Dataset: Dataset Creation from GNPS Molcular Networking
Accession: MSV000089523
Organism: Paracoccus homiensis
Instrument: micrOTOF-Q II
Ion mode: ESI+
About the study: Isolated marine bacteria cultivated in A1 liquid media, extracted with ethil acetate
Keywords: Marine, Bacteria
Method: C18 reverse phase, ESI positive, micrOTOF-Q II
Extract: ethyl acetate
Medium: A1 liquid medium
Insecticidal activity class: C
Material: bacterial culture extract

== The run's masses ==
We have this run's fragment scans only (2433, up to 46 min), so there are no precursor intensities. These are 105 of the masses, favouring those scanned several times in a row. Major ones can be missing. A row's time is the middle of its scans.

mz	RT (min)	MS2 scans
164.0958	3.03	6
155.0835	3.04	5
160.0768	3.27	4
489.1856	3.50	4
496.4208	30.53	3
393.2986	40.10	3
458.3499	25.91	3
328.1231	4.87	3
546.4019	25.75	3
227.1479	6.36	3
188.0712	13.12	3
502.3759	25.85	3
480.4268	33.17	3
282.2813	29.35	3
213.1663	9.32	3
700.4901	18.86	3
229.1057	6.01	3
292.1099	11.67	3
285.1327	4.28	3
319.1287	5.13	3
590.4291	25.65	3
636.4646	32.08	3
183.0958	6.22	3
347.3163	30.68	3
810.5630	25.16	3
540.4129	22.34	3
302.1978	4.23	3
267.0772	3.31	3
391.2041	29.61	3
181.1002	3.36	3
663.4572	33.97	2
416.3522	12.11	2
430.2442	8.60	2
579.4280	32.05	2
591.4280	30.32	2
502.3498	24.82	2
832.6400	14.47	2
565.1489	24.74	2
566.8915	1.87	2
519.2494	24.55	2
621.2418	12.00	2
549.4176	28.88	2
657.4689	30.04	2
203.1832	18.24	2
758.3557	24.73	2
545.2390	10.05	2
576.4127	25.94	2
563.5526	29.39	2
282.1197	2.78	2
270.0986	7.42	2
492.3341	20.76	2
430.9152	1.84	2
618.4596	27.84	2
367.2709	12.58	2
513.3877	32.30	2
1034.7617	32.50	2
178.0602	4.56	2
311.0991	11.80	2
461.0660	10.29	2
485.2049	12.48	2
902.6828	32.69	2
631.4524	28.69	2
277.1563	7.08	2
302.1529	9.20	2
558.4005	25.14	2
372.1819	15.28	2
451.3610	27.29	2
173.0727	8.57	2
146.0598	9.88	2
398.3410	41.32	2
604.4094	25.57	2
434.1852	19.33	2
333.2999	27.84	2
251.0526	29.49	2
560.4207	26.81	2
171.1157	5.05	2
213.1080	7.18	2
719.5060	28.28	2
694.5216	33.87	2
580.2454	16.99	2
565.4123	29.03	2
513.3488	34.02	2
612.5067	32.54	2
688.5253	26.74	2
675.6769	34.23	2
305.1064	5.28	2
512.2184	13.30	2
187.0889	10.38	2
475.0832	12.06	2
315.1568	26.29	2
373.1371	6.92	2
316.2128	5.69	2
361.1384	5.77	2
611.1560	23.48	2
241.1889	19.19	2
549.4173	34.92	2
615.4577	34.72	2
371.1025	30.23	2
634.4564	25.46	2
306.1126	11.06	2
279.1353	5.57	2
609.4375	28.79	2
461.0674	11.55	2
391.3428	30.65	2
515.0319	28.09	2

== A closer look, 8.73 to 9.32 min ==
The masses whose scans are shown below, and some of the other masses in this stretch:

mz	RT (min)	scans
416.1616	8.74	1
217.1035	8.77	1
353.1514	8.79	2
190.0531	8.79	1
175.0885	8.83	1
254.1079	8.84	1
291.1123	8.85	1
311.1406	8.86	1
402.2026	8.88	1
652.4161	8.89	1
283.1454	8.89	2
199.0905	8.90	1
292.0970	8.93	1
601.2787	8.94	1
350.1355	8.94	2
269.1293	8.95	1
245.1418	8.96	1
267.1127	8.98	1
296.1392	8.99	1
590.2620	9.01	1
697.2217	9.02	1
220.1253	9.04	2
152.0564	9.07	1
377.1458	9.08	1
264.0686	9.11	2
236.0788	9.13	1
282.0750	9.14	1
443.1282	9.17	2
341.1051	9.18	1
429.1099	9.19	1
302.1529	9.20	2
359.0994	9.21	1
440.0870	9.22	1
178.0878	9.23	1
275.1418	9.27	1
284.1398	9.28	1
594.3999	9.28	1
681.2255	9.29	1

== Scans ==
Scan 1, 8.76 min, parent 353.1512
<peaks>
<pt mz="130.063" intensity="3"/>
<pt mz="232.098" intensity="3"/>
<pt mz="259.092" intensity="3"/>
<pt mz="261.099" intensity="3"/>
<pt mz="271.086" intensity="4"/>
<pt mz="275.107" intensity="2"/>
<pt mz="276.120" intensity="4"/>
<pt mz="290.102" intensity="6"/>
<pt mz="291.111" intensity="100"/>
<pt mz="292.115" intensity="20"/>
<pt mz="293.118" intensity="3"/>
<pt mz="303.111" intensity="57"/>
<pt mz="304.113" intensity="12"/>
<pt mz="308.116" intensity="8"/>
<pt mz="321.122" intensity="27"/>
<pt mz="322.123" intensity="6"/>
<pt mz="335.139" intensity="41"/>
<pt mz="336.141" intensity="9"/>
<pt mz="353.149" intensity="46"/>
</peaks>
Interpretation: C20H21N2O4+; most likely C20H20N2O4 as [M+H]+. No structure assigned. Estimated probability 0.97.
Peak assignments:
  353.149 C20H21N2O4+ (precursor)
  335.139 C20H19N2O3+ (H2O lost)
  321.122 C19H17N2O3+ (CH4O lost)
  303.111 C19H15N2O2+
  291.111 C18H15N2O2+ (C2H6O2 lost)
  276.120 C15H18NO4+ (C5H3N lost)

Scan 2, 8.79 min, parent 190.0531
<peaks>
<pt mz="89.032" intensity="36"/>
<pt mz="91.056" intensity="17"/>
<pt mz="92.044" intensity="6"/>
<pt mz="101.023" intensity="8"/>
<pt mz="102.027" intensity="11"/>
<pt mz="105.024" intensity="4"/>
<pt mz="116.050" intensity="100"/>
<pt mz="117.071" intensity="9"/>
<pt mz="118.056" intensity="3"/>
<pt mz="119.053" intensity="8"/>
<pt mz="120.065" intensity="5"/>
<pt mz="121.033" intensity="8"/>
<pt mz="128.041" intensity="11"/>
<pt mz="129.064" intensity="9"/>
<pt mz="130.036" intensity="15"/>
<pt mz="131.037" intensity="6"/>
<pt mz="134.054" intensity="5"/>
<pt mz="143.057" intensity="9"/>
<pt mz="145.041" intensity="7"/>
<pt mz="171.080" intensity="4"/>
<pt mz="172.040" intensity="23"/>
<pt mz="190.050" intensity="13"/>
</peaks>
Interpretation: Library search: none. No formula scored well. Small ions: 101.023 C4H5O3+.

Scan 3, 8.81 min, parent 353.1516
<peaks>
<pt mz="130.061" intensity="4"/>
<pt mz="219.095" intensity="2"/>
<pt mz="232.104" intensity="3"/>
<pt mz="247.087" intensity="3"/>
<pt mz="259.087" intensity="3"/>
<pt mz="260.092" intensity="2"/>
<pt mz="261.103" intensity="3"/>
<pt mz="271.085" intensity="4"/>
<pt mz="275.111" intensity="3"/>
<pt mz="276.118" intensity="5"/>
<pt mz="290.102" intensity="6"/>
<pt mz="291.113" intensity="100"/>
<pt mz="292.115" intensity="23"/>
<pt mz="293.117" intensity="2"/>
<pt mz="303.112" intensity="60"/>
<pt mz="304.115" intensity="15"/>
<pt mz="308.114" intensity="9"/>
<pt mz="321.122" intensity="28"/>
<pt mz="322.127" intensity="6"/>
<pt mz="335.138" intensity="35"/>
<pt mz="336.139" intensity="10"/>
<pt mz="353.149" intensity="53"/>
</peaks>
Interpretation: C20H21N2O4+; most likely C20H20N2O4 as [M+H]+. No structure assigned. Estimated probability 0.96.
Peak assignments:
  353.149 C20H21N2O4+ (precursor)
  335.138 C20H19N2O3+ (H2O lost)
  321.122 C19H17N2O3+ (CH4O lost)
  303.112 C19H15N2O2+
  291.113 C18H15N2O2+ (C2H6O2 lost)

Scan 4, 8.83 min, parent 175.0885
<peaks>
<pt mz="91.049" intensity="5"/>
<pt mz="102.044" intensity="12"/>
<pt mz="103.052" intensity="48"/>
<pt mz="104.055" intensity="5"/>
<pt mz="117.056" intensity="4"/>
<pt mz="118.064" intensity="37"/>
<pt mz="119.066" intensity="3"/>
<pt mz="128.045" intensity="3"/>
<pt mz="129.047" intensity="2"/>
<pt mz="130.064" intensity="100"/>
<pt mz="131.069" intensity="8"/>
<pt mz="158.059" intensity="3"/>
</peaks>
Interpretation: C10H11N2O+; most likely C10H10N2O as [M+H]+. No structure assigned. Estimated probability 0.88.
Ranked candidates for C10H10N2O [M+H]+:
  indole-3-acetamide, NC(=O)Cc1c[nH]c2ccccc12, p=0.17
  (NE)-N-[2-(1H-indol-3-yl)ethylidene]hydroxylamine, ON=CCc1c[nH]c2ccccc12, p=0.05
  something else, p=0.78
Peak assignments:
  130.064 C9H8N+ (CH3NO lost)
  118.064 C8H8N+ (C2H3NO lost)

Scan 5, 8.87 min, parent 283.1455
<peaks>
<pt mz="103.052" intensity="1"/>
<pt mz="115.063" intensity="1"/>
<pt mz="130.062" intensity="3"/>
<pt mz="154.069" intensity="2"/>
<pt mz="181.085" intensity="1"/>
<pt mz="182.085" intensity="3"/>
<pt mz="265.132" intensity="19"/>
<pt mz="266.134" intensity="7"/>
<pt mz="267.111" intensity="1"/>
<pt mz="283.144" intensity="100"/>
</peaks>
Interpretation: C17H19N2O2+; most likely C17H18N2O2 as [M+H]+. No structure assigned. A better scan would help confirm this. Estimated probability 0.83.
Peak assignments:
  283.144 C17H19N2O2+ (precursor)
  267.111 C16H15N2O2+ (CH4 lost)
  265.132 C17H17N2O+ (H2O lost)

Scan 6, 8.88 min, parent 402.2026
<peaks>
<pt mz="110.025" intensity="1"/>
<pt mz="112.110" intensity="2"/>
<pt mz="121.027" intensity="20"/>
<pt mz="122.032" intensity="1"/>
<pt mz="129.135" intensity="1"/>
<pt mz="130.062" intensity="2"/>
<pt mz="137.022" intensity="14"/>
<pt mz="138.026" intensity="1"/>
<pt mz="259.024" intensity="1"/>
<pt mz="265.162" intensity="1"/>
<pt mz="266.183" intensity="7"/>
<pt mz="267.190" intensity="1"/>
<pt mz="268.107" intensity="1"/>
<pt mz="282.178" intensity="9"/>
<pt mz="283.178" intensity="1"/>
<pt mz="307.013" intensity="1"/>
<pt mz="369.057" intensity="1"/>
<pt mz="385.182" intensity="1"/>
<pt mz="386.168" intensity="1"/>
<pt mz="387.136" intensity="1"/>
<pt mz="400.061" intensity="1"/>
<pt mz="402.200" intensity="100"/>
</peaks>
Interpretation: C21H28N3O5+; most likely C21H27N3O5 as [M+H]+. No structure assigned. Estimated probability 0.77.
Ranked candidates for C21H27N3O5 [M+H]+:
  O=C(NCCCCNCCCNC(=O)c1cc(O)ccc1O)c1ccccc1O (in silico), p=0.13
  O=C(NCCCNCCCCNC(=O)c1cc(O)ccc1O)c1cccc(O)c1 (in silico), p=0.05
  something else, p=0.82
Peak assignments:
  402.200 C21H28N3O5+ (precursor)
  282.178 C14H24N3O3+ (C7H4O2 lost)
  268.107 C15H14N3O2+ (C6H14O3 lost)
  137.022 C7H5O3+
  121.027 C7H5O2+

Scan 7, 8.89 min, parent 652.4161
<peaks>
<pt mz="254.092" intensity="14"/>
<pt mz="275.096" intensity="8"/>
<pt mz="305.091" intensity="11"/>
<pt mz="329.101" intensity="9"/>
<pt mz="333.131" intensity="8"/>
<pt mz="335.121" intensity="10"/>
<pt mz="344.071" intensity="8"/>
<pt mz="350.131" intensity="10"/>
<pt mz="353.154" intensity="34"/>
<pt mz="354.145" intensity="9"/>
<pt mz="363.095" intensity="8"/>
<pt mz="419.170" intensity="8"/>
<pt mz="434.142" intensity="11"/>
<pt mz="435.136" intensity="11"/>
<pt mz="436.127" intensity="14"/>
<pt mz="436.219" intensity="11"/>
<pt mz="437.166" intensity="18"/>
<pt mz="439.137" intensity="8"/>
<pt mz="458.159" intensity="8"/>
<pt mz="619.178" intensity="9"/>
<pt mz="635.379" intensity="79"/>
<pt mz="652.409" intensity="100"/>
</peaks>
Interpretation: Tentative composition C28H62NO15+. A better scan would help confirm this.

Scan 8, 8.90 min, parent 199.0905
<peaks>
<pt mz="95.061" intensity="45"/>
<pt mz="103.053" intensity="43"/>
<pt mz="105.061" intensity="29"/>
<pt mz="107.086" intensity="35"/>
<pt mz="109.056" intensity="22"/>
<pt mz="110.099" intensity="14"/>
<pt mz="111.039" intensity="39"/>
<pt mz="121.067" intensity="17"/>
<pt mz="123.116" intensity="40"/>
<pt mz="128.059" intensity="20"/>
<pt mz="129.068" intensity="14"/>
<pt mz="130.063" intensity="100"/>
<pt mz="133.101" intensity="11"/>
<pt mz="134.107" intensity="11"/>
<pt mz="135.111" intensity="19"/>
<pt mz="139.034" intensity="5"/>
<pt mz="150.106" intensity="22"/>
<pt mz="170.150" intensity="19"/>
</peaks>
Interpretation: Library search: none. No formula scored well. Small ions: 123.116 C9H15+, 107.086 C8H11+, 95.061 C5H7N2+.

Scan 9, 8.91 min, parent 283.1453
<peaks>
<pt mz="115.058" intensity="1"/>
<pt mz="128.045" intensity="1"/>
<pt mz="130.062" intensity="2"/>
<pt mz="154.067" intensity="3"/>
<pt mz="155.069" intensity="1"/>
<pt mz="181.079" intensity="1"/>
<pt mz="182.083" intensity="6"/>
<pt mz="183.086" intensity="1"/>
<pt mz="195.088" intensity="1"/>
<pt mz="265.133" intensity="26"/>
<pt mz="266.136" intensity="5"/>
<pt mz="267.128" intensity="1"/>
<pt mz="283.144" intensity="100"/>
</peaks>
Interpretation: C17H19N2O2+; most likely C17H18N2O2 as [M+H]+. No structure assigned. A better scan would help confirm this. Estimated probability 0.84.
Peak assignments:
  283.144 C17H19N2O2+ (precursor)
  265.133 C17H17N2O+ (H2O lost)
  182.083 C12H10N2+•

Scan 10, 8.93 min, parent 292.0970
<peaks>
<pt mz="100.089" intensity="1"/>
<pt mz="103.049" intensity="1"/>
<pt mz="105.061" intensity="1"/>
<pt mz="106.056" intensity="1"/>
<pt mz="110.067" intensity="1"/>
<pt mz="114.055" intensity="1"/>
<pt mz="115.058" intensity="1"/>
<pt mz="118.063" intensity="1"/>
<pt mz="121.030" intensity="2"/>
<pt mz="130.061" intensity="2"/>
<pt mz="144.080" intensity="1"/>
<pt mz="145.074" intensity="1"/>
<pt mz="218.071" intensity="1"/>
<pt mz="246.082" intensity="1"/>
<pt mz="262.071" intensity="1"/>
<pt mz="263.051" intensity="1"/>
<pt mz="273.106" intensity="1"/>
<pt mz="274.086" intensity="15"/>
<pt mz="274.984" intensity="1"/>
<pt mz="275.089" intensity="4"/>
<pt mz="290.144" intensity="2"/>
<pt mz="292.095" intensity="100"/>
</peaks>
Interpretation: C18H14NO3+; most likely C18H13NO3 as [M+H]+. No structure assigned. A better scan would help confirm this. Estimated probability 0.86.
Peak assignments:
  292.095 C18H14NO3+ (precursor)
  274.086 C18H12NO2+ (H2O lost)
  144.080 C10H10N+ (C8H4O3 lost)

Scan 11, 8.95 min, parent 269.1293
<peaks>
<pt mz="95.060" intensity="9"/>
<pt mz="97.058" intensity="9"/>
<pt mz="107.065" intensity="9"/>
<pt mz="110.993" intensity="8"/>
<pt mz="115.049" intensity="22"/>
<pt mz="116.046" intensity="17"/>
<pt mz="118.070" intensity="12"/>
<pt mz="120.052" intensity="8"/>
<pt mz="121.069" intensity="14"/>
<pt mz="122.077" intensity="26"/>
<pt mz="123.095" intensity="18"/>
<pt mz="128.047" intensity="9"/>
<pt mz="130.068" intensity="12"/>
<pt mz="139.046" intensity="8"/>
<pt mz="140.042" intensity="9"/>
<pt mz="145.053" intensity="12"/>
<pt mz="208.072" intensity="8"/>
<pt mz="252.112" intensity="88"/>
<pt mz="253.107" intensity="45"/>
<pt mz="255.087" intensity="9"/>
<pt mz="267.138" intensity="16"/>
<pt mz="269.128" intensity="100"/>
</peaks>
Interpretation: Tentative composition C16H17N2O2+. Much of the strong signal is not assigned to this ion.

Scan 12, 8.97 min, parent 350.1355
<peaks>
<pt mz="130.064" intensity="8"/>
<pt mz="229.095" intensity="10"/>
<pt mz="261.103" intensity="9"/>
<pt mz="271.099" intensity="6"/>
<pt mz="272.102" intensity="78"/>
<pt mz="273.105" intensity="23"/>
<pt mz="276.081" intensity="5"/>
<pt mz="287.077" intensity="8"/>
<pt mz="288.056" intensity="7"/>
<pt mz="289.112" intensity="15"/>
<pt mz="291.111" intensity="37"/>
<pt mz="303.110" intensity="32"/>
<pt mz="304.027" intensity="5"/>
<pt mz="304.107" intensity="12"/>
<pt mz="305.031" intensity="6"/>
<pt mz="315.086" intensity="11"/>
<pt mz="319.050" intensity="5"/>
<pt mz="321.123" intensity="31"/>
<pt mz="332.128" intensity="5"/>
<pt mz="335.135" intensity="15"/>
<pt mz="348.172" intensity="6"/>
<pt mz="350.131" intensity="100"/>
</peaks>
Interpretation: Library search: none. No formula scored well. Small ions: 130.064 C9H8N+.

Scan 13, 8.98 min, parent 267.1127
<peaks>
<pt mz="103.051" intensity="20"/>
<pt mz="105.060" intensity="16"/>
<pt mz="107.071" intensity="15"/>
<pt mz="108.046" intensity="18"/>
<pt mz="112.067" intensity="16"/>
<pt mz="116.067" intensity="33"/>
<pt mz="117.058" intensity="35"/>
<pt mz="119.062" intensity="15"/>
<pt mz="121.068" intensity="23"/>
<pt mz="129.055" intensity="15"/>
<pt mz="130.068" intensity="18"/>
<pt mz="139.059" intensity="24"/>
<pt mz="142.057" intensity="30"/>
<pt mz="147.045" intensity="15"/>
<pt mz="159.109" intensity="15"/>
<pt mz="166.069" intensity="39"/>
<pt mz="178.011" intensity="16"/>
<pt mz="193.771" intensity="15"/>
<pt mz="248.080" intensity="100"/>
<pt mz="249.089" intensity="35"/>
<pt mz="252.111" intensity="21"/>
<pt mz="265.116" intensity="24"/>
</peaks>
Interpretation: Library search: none. No formula scored well. Small ions: 107.071 C4H11O3+.

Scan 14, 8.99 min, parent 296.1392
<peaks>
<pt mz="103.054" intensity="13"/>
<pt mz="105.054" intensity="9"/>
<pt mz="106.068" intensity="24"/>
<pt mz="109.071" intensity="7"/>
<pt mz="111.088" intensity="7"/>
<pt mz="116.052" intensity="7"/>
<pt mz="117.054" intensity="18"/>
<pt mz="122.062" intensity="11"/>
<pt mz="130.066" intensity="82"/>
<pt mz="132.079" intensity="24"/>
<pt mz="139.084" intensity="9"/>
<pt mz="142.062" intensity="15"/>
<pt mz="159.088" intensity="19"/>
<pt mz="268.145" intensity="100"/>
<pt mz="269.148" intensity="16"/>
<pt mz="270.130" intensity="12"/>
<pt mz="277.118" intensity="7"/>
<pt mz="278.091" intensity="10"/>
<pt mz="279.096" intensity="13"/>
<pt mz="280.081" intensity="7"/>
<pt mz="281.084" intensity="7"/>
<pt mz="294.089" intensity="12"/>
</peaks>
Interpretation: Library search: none. No formula scored well. Small ions: 132.079 C9H10N+, 103.054 C8H7+.

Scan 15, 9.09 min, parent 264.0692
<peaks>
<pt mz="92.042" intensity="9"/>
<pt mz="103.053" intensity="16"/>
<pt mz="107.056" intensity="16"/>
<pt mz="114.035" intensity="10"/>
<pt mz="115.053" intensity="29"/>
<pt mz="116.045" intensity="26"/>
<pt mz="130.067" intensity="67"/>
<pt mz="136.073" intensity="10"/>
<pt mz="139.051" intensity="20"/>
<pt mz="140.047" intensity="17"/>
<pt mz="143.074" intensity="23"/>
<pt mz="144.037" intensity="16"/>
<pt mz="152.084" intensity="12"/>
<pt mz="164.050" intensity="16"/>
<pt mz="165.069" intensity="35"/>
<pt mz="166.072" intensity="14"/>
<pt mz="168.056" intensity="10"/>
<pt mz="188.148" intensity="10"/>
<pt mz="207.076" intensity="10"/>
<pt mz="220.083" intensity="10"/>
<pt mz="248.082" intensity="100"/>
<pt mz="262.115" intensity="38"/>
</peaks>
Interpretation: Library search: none. No formula scored well. Small ions: 115.053 C9H7+.

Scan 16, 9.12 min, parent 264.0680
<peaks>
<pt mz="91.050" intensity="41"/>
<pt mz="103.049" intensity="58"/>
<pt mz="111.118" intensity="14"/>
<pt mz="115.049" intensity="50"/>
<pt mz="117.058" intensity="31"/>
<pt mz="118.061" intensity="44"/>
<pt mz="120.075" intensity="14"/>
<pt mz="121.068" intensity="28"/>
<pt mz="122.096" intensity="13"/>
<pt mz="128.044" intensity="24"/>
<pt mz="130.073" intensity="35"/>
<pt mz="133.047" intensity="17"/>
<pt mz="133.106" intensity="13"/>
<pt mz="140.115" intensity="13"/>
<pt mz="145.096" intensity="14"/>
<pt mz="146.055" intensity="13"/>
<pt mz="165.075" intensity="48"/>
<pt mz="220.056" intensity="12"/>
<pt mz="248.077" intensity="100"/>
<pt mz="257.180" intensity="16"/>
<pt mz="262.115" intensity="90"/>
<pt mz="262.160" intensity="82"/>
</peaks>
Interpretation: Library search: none. No formula scored well. Small ions: 122.096 C8H12N+, 115.049 C4H7N2O2+, 103.049 C3H7N2O2+.

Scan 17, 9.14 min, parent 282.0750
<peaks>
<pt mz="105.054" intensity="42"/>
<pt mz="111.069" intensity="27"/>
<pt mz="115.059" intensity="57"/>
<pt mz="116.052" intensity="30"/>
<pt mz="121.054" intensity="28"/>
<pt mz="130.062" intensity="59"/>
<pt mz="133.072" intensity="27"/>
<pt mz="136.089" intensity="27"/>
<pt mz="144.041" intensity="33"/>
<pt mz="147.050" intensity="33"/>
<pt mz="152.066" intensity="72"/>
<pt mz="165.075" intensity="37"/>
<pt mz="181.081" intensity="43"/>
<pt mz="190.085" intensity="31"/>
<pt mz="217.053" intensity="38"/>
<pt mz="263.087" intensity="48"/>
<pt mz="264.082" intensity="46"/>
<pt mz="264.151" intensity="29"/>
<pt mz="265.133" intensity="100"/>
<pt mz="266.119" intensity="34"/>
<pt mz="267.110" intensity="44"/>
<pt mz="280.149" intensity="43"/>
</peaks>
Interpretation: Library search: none. No formula scored well. Small ions: 105.054 C4H9O3+.

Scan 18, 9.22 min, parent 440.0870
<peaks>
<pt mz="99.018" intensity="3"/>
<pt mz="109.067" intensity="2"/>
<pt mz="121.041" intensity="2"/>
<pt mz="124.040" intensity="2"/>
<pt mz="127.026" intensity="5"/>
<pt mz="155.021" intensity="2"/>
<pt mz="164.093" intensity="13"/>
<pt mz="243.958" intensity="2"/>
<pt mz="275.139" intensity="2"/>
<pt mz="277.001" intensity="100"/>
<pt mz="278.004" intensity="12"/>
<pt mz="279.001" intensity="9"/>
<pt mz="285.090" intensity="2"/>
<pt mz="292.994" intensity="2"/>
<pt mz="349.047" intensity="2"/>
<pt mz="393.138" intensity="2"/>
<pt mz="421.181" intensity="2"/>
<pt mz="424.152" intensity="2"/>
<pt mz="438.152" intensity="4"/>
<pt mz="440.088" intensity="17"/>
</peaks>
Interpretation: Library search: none. Candidate ion formulas, none certain: C18H19ClN3O8+, score 0.11.

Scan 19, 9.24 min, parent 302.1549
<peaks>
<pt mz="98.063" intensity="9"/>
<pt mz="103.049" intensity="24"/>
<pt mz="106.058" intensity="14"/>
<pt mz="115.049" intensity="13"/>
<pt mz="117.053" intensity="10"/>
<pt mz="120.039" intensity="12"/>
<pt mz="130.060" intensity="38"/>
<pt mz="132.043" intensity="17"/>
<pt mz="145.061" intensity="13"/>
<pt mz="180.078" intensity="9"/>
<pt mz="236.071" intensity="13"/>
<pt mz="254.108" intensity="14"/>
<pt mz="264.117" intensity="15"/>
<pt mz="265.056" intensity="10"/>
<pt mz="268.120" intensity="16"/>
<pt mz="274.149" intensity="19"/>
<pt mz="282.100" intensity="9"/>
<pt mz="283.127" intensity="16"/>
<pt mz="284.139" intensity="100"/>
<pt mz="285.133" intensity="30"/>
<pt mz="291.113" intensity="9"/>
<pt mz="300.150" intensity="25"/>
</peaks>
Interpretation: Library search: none. No formula scored well. Small ions: 117.053 C5H9O3+.

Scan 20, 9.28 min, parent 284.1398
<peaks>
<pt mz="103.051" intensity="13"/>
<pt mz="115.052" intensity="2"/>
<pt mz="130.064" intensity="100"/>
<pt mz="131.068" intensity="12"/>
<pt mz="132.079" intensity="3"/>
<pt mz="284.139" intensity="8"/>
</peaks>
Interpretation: cyclo(L-Trp-L-Pro), C16H17N3O2, [M+H]+, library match (level 2). SMILES O=C1NC(Cc2c[nH]c3ccccc23)C(=O)N2CCCC12.
Peak assignments:
  284.139 C16H18N3O2+ (precursor)
  130.064 C9H8N+ indolylmethyl (quinolinium)

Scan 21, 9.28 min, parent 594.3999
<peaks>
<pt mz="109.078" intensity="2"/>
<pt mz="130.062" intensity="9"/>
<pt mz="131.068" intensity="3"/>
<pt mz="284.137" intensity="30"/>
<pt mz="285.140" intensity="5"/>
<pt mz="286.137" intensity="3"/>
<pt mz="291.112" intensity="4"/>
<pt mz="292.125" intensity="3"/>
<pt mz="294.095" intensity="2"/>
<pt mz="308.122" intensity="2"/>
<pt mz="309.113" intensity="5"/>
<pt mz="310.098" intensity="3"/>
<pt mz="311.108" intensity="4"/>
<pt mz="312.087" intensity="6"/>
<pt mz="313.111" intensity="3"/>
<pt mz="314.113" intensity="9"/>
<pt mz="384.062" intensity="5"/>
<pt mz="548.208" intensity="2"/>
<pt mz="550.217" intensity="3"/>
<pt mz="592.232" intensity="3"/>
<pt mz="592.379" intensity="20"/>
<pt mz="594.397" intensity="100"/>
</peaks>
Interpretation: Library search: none. Candidate ion formulas, none certain: C31H57NNaO8+, score 0.08.

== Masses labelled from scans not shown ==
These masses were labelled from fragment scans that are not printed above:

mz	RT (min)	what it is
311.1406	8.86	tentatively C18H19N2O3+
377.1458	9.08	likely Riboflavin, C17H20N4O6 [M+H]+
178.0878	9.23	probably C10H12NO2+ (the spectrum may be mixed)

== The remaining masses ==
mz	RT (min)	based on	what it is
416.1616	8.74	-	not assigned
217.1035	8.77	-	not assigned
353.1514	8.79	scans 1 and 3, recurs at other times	probably C20H20N2O4 [M+H]+ (perhaps background, or a peak's tail)
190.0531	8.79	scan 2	not assigned
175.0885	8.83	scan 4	probably C10H10N2O [M+H]+
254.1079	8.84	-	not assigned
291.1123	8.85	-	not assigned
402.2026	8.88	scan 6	probably C21H27N3O5 [M+H]+
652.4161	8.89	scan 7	tentatively C28H62NO15+
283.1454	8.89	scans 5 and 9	probably C17H18N2O2 [M+H]+
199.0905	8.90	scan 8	not assigned
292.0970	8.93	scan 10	probably C18H13NO3 [M+H]+
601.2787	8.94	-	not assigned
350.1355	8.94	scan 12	not assigned
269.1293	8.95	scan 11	tentatively C16H17N2O2+ (the spectrum may be mixed)
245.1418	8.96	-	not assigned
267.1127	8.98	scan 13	not assigned
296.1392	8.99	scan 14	not assigned
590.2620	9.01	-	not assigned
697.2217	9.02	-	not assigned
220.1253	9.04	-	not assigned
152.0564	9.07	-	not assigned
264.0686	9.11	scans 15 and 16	not assigned
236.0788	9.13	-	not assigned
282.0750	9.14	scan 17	not assigned
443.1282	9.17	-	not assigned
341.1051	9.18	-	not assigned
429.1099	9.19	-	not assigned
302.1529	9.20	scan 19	not assigned
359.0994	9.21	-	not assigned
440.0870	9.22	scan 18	not assigned
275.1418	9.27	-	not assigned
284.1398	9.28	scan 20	putatively cyclo(L-Trp-L-Pro), C16H17N3O2 [M+H]+
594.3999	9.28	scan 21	not assigned
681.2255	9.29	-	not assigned